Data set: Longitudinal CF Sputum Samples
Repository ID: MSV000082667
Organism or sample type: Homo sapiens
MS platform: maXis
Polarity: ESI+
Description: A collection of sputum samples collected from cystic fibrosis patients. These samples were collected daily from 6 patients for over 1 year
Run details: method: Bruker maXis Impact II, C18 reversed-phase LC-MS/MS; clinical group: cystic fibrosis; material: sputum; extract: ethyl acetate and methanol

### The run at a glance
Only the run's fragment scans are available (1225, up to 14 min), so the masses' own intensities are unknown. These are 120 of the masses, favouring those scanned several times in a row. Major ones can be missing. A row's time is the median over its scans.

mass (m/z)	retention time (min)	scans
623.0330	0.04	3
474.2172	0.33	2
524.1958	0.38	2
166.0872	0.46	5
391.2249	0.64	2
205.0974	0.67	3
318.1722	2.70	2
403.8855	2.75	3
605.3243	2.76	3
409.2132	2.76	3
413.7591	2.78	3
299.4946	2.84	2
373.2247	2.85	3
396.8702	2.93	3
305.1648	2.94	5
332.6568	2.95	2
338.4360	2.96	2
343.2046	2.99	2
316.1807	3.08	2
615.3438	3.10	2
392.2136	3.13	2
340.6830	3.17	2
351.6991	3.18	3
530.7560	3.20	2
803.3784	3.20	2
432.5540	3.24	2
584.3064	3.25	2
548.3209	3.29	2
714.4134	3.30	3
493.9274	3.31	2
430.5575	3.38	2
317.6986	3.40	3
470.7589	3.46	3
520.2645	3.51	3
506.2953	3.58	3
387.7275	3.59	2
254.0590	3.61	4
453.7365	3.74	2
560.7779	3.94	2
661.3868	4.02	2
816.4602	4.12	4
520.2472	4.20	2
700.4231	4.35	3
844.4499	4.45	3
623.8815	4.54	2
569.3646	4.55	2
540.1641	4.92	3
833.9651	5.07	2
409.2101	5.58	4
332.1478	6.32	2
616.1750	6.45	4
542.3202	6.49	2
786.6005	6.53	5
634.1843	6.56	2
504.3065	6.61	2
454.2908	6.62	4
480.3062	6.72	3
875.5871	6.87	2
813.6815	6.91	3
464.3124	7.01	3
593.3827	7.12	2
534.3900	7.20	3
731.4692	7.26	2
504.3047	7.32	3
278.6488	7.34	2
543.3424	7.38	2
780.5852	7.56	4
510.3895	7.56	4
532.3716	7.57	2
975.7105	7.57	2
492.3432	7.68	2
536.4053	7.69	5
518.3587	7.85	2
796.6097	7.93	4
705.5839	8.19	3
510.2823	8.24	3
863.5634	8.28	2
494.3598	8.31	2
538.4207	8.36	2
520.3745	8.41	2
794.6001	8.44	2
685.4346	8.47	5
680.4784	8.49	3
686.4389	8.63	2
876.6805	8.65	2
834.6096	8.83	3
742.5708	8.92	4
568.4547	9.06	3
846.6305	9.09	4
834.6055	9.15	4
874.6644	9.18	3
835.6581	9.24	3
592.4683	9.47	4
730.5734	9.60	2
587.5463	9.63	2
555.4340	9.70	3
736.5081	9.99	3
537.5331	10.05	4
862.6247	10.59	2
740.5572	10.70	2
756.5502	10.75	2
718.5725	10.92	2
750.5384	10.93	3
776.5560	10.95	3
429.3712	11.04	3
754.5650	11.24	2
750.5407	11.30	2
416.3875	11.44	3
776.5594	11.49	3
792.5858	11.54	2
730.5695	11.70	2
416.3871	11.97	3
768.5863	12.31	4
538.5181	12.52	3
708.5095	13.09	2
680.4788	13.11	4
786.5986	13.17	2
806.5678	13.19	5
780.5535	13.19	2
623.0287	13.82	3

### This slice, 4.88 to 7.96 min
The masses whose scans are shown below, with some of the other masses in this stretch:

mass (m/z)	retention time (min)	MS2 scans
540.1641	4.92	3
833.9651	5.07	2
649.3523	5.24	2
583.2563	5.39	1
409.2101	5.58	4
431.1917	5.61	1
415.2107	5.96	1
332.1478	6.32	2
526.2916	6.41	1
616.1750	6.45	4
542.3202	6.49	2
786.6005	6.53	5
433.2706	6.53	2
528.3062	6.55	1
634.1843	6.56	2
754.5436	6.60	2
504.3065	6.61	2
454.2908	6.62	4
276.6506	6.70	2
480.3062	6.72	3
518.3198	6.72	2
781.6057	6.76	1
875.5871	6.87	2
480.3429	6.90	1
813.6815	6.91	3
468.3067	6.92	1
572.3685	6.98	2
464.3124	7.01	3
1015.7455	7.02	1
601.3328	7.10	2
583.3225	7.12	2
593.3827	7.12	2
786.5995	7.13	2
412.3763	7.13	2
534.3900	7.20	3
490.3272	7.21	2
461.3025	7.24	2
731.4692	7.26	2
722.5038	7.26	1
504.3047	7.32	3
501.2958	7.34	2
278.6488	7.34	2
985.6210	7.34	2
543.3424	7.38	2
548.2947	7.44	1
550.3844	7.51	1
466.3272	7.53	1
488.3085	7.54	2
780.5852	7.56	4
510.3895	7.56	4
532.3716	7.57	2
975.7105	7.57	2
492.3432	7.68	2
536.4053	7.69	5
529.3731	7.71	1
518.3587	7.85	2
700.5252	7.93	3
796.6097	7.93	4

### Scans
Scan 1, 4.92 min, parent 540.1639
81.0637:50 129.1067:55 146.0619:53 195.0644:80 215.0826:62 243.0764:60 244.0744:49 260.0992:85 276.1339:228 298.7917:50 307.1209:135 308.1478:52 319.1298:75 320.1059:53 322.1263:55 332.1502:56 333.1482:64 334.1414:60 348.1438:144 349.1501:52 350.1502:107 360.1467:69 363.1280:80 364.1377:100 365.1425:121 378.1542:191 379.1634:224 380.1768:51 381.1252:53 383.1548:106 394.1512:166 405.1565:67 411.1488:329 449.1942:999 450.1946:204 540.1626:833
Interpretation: Ranked ion formulas (unconfirmed): C26H31NNaO8S+, score 0.11. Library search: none.

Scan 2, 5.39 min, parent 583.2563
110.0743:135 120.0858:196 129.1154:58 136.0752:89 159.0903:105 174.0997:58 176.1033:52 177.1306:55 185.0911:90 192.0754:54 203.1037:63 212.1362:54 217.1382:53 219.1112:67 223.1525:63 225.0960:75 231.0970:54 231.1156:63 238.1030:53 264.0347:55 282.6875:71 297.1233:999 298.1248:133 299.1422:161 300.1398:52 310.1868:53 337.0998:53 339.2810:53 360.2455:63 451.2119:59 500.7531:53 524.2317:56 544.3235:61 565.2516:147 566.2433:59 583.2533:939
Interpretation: Best ion formula, uncertain: C33H35N4O6+. This scan alone may not settle the call.
Annotated peaks: 136.0752 C8H10NO+; 176.1033 C6H14N3O3+; 203.1037 C8H15N2O4+; 231.0970 C9H15N2O5+; 238.1030 C7H16N3O6+; 297.1233 C17H17N2O3+; 300.1398 C21H18NO+; 337.0998 C22H13N2O2+; 583.2533 C33H35N4O6+ precursor

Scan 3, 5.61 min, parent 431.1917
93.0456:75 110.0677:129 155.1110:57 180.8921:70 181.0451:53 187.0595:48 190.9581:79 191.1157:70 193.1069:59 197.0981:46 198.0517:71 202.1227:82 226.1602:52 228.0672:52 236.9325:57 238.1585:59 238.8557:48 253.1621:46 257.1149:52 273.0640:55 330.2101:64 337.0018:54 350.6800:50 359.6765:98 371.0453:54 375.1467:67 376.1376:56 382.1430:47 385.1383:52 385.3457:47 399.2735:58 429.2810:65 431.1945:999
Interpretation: Best ion formula, uncertain: C24H28N2NaO4+. This ion alone may not settle the call.

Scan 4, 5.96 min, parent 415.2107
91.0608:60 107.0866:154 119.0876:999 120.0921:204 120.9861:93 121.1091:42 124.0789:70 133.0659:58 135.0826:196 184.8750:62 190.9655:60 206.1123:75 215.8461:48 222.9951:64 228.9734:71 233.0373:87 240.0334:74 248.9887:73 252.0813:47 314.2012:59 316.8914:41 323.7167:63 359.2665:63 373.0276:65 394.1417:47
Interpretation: C24H31O6+; most likely C24H30O6 as [M+H]+. No structure assigned. Some main peaks are unassigned, so the spectrum may be mixed.

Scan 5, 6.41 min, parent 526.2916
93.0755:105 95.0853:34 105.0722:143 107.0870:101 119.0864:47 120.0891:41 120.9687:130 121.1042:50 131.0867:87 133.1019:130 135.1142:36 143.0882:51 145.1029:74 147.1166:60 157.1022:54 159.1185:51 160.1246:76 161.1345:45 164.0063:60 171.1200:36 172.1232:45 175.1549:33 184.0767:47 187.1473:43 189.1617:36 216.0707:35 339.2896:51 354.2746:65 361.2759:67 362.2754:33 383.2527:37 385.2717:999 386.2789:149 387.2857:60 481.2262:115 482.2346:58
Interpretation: Level 3: LPE 22:6 | C27H44NO7P | [M+H]+.
Annotated peaks: 119.0864 C9H11+; 120.9687 C2H2O4P+; 131.0867 C10H11+; 133.1019 C10H13+; 147.1166 C11H15+; 157.1022 C12H13+; 184.0767 C12H10NO+; 187.1473 C14H19+; 339.2896 C21H39O3+; 361.2759 C23H37O3+

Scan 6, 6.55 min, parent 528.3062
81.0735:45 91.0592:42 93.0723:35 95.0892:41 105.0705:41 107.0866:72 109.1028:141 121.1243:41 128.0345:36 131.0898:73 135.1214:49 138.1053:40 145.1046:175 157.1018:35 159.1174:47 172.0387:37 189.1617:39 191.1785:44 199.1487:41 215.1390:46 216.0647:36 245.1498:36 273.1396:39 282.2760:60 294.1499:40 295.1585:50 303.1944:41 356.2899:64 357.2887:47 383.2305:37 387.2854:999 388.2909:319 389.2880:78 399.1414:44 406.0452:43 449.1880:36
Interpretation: Composition C27H47NO7P+; not identified further. This scan alone may not settle the call.

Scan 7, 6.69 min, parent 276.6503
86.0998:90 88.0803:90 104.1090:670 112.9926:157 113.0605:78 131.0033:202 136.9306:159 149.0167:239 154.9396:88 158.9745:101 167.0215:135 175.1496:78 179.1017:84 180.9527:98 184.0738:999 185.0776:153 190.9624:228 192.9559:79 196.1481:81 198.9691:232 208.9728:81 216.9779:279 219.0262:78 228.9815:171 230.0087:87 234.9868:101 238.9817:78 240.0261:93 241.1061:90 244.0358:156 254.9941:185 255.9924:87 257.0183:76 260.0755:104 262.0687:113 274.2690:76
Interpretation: No formula scored well. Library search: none.

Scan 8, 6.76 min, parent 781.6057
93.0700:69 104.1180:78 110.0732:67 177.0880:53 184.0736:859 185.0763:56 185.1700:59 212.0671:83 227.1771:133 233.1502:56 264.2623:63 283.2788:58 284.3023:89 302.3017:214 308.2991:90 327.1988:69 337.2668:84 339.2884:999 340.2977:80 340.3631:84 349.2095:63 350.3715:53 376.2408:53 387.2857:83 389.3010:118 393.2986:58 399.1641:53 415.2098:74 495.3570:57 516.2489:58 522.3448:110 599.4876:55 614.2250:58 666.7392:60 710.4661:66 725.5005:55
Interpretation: By mass alone: 104.1180 C4H14N3+, 93.0700 C7H9+. No formula scored well. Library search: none.

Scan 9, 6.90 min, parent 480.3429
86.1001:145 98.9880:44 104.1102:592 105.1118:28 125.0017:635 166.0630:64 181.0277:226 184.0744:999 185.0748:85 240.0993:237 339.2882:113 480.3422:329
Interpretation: C24H51NO6P+; most likely C24H50NO6P as [M+H]+. No structure assigned. Class: Glycerophospholipids.
Annotated peaks: 166.0630 C5H13NO3P+; 184.0744 C5H15NO4P+; 240.0993 C8H19NO5P+; 339.2882 C21H39O3+; 480.3422 C24H51NO6P+ precursor

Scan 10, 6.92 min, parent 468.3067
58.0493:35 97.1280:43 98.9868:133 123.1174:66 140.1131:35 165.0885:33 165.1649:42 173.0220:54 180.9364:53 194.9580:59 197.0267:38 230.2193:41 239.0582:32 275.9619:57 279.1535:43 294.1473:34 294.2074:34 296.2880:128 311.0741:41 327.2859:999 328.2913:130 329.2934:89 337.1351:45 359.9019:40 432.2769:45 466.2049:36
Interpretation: Composition C22H47NO7P+; not identified further.

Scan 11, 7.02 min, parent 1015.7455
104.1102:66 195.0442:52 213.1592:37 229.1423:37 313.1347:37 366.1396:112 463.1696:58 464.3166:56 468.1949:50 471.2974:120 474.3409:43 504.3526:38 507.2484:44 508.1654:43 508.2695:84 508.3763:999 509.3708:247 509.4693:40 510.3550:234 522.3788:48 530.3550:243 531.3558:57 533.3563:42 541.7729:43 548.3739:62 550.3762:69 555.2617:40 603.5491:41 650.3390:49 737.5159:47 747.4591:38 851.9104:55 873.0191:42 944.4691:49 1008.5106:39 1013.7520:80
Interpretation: Best ion formula, uncertain: C59H104N2O9P+.
Annotated peaks: 195.0442 C13H7O2+; 510.3550 C25H53NO7P+

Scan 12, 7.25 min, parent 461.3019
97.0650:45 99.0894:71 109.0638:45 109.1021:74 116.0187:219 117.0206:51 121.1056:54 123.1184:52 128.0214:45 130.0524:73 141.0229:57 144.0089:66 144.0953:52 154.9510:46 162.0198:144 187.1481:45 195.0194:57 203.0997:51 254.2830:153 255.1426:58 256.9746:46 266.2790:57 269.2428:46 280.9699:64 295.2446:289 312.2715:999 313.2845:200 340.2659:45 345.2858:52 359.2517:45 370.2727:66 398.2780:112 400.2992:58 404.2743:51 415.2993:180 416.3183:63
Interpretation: Losses from the precursor: CH2O2 to 415.2993. By mass alone: 109.1021 C8H13+. Ranked ion formulas (unconfirmed): C23H45N2O5S+, score 0.09. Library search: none.

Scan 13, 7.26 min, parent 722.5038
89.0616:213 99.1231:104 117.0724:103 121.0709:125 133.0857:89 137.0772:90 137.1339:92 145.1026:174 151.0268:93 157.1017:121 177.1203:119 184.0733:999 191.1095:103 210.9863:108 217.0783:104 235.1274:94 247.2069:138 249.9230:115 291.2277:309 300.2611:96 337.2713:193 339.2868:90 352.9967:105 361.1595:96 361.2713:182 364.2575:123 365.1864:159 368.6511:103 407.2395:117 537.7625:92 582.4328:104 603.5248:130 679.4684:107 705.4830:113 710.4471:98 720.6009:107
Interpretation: Losses from the precursor: NH3 to 705.4830. By mass alone: 157.1017 C12H13+. No formula scored well. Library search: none.

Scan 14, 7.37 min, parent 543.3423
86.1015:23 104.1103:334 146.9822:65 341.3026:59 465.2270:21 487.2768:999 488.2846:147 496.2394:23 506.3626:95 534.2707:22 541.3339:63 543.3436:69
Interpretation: Tentatively the lipid LPS 18:0 (C24H48NO9P, [M+NH4]+). This ion alone may not settle the call.
Annotated peaks: 487.2768 C20H44N2O9P+ (C4H8 lost); 543.3436 C24H52N2O9P+ precursor

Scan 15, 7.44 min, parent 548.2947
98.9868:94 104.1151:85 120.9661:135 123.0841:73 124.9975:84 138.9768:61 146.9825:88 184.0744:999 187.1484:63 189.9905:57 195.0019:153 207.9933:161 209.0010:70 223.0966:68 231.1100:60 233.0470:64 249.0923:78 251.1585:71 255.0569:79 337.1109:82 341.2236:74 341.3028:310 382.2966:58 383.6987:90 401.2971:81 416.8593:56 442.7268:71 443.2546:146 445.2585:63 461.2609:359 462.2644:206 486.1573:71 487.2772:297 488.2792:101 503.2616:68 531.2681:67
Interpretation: Elutes with scan 14, and together they fit one molecule, C24H48NO9P, as [M+NH4]+ there and [M+Na]+ here. So this ion is probably C24H48NNaO9P+.
Annotated peaks: 146.9825 C2H5NaO4P+; 187.1484 C14H19+; 189.9905 C5H5NO5P+; 209.0010 C9H6O4P+; 223.0966 C12H15O4+; 249.0923 C17H13O2+; 382.2966 C22H40NO4+; 462.2644 C22H41NO7P+; 531.2681 C24H45NaO9P+ (NH3 lost)

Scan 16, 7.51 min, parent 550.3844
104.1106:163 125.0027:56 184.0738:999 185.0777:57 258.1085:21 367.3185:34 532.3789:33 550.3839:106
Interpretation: Lipid LPC 20:1 (C28H56NO7P, [M+H]+); chains and positions are not fixed.
Annotated peaks: 184.0738 C5H15NO4P+; 550.3839 C28H57NO7P+ precursor

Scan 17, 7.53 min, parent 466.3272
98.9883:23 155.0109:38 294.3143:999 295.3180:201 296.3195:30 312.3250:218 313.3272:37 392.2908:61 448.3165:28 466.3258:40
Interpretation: Composition C23H49NO6P+; not identified further. Class: Glycerophospholipids.
Annotated peaks: 294.3143 C20H40N+; 312.3250 C20H42NO+; 392.2908 C20H43NO4P+ (C3H6O2 lost); 466.3258 C23H49NO6P+ precursor

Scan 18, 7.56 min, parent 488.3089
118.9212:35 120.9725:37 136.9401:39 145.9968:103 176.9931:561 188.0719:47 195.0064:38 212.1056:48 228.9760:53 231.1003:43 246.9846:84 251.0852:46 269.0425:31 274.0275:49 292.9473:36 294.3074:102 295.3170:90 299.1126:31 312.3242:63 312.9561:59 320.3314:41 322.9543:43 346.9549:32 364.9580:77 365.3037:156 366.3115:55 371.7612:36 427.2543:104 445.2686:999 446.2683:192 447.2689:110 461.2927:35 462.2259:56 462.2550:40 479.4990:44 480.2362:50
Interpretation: Likely the lipid LPE O-18:1 (C23H48NO6P, [M+Na]+).
Annotated peaks: 176.9931 C3H7NaO5P+; 365.3037 C21H42NaO3+; 445.2686 C21H43NaO6P+ (C2H5N lost)

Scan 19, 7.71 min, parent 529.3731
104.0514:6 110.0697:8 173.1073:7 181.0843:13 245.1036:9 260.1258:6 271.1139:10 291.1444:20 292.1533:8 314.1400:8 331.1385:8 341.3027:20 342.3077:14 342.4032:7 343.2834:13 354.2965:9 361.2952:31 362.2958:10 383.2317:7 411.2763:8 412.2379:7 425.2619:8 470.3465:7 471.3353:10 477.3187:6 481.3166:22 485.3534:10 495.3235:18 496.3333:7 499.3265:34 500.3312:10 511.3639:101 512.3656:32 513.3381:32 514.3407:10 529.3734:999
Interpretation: Losses from the precursor: H2O to 511.3639. By mass alone: 173.1073 C11H13N2+. No formula scored well. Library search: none.

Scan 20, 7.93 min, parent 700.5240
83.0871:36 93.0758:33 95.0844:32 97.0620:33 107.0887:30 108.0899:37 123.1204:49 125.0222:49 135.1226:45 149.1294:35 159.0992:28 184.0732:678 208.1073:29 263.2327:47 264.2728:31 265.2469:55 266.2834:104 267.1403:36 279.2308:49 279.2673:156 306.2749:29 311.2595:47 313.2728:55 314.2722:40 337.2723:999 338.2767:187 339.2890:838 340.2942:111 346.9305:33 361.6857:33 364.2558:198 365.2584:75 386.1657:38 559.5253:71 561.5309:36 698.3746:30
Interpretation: Composition C39H75NO7P+; not identified further.
Annotated peaks: 184.0732 C5H15NO4P+; 266.2834 C18H36N+; 279.2308 C18H31O2+; 279.2673 C19H35O+; 311.2595 C19H35O3+; 313.2728 C19H37O3+; 337.2723 C21H37O3+; 339.2890 C21H39O3+

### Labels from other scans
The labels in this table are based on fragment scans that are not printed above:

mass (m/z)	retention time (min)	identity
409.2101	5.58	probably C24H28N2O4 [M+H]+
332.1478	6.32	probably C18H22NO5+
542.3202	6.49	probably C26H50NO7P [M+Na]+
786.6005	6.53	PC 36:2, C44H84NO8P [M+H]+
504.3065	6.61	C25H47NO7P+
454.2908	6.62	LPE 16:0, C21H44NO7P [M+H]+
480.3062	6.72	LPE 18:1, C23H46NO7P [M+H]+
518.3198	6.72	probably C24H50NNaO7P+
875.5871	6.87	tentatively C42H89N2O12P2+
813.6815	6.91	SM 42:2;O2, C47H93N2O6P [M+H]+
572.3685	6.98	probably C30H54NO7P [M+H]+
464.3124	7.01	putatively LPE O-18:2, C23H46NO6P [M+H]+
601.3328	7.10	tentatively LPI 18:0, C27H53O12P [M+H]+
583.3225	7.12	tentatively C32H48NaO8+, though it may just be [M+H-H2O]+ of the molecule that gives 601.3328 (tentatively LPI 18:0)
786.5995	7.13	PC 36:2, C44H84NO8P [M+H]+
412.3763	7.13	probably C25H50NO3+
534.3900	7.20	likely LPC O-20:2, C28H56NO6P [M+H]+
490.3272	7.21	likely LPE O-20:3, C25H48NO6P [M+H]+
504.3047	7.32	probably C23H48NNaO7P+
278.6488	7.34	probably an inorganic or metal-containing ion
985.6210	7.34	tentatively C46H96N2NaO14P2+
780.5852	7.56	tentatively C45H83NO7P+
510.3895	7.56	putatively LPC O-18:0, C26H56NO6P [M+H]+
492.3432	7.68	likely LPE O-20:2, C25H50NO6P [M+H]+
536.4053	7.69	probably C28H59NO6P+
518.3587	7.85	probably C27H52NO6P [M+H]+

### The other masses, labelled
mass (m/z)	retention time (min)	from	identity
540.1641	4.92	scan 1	unassigned
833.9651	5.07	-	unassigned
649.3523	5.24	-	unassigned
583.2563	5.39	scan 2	tentatively C33H35N4O6+
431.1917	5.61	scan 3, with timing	probably [M+Na]+ of the molecule that gives 409.2101 (C24H28N2O4)
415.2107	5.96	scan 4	probably C24H30O6 [M+H]+ (the spectrum may be mixed)
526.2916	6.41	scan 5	LPE 22:6, C27H44NO7P [M+H]+
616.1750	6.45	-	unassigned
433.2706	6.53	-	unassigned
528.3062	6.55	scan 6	probably C27H47NO7P+
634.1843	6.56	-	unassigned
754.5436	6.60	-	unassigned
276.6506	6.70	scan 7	unassigned
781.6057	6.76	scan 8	unassigned
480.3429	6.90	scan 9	probably C24H50NO6P [M+H]+
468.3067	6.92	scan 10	probably C22H47NO7P+
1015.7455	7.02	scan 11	tentatively C59H104N2O9P+
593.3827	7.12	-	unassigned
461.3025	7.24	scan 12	unassigned
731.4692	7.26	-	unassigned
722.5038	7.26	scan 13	unassigned
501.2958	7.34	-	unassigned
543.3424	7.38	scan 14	tentatively LPS 18:0, C24H48NO9P [M+NH4]+
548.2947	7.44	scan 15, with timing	probably [M+Na]+ of the molecule that gives 543.3424 (tentatively LPS 18:0)
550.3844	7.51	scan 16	LPC 20:1, C28H56NO7P [M+H]+
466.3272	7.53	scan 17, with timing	probably [M+H]+ of the molecule that gives 488.3085 (likely LPE O-18:1)
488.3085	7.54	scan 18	likely LPE O-18:1, C23H48NO6P [M+Na]+
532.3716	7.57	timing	probably [M+Na]+ of the molecule that gives 510.3895 (putatively LPC O-18:0)
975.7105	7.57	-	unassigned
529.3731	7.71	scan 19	unassigned
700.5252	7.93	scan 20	C39H75NO7P+
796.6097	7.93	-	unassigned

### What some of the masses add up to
- At 5.58 min, 2 masses probably come from one molecule, C24H28N2O4: 409.2101 [M+H]+ and 431.1917 [M+Na]+.
- At 7.38 min, 2 masses probably come from one molecule, tentatively LPS 18:0 (C24H48NO9P): 543.3424 [M+NH4]+ and 548.2947 [M+Na]+.
- At 7.54 min, 2 masses probably come from one molecule, likely LPE O-18:1 (C23H48NO6P): 488.3085 [M+Na]+ and 466.3272 [M+H]+.
- At 7.56 min, 2 masses probably come from one molecule, putatively LPC O-18:0 (C26H56NO6P): 510.3895 [M+H]+ and 532.3716 [M+Na]+.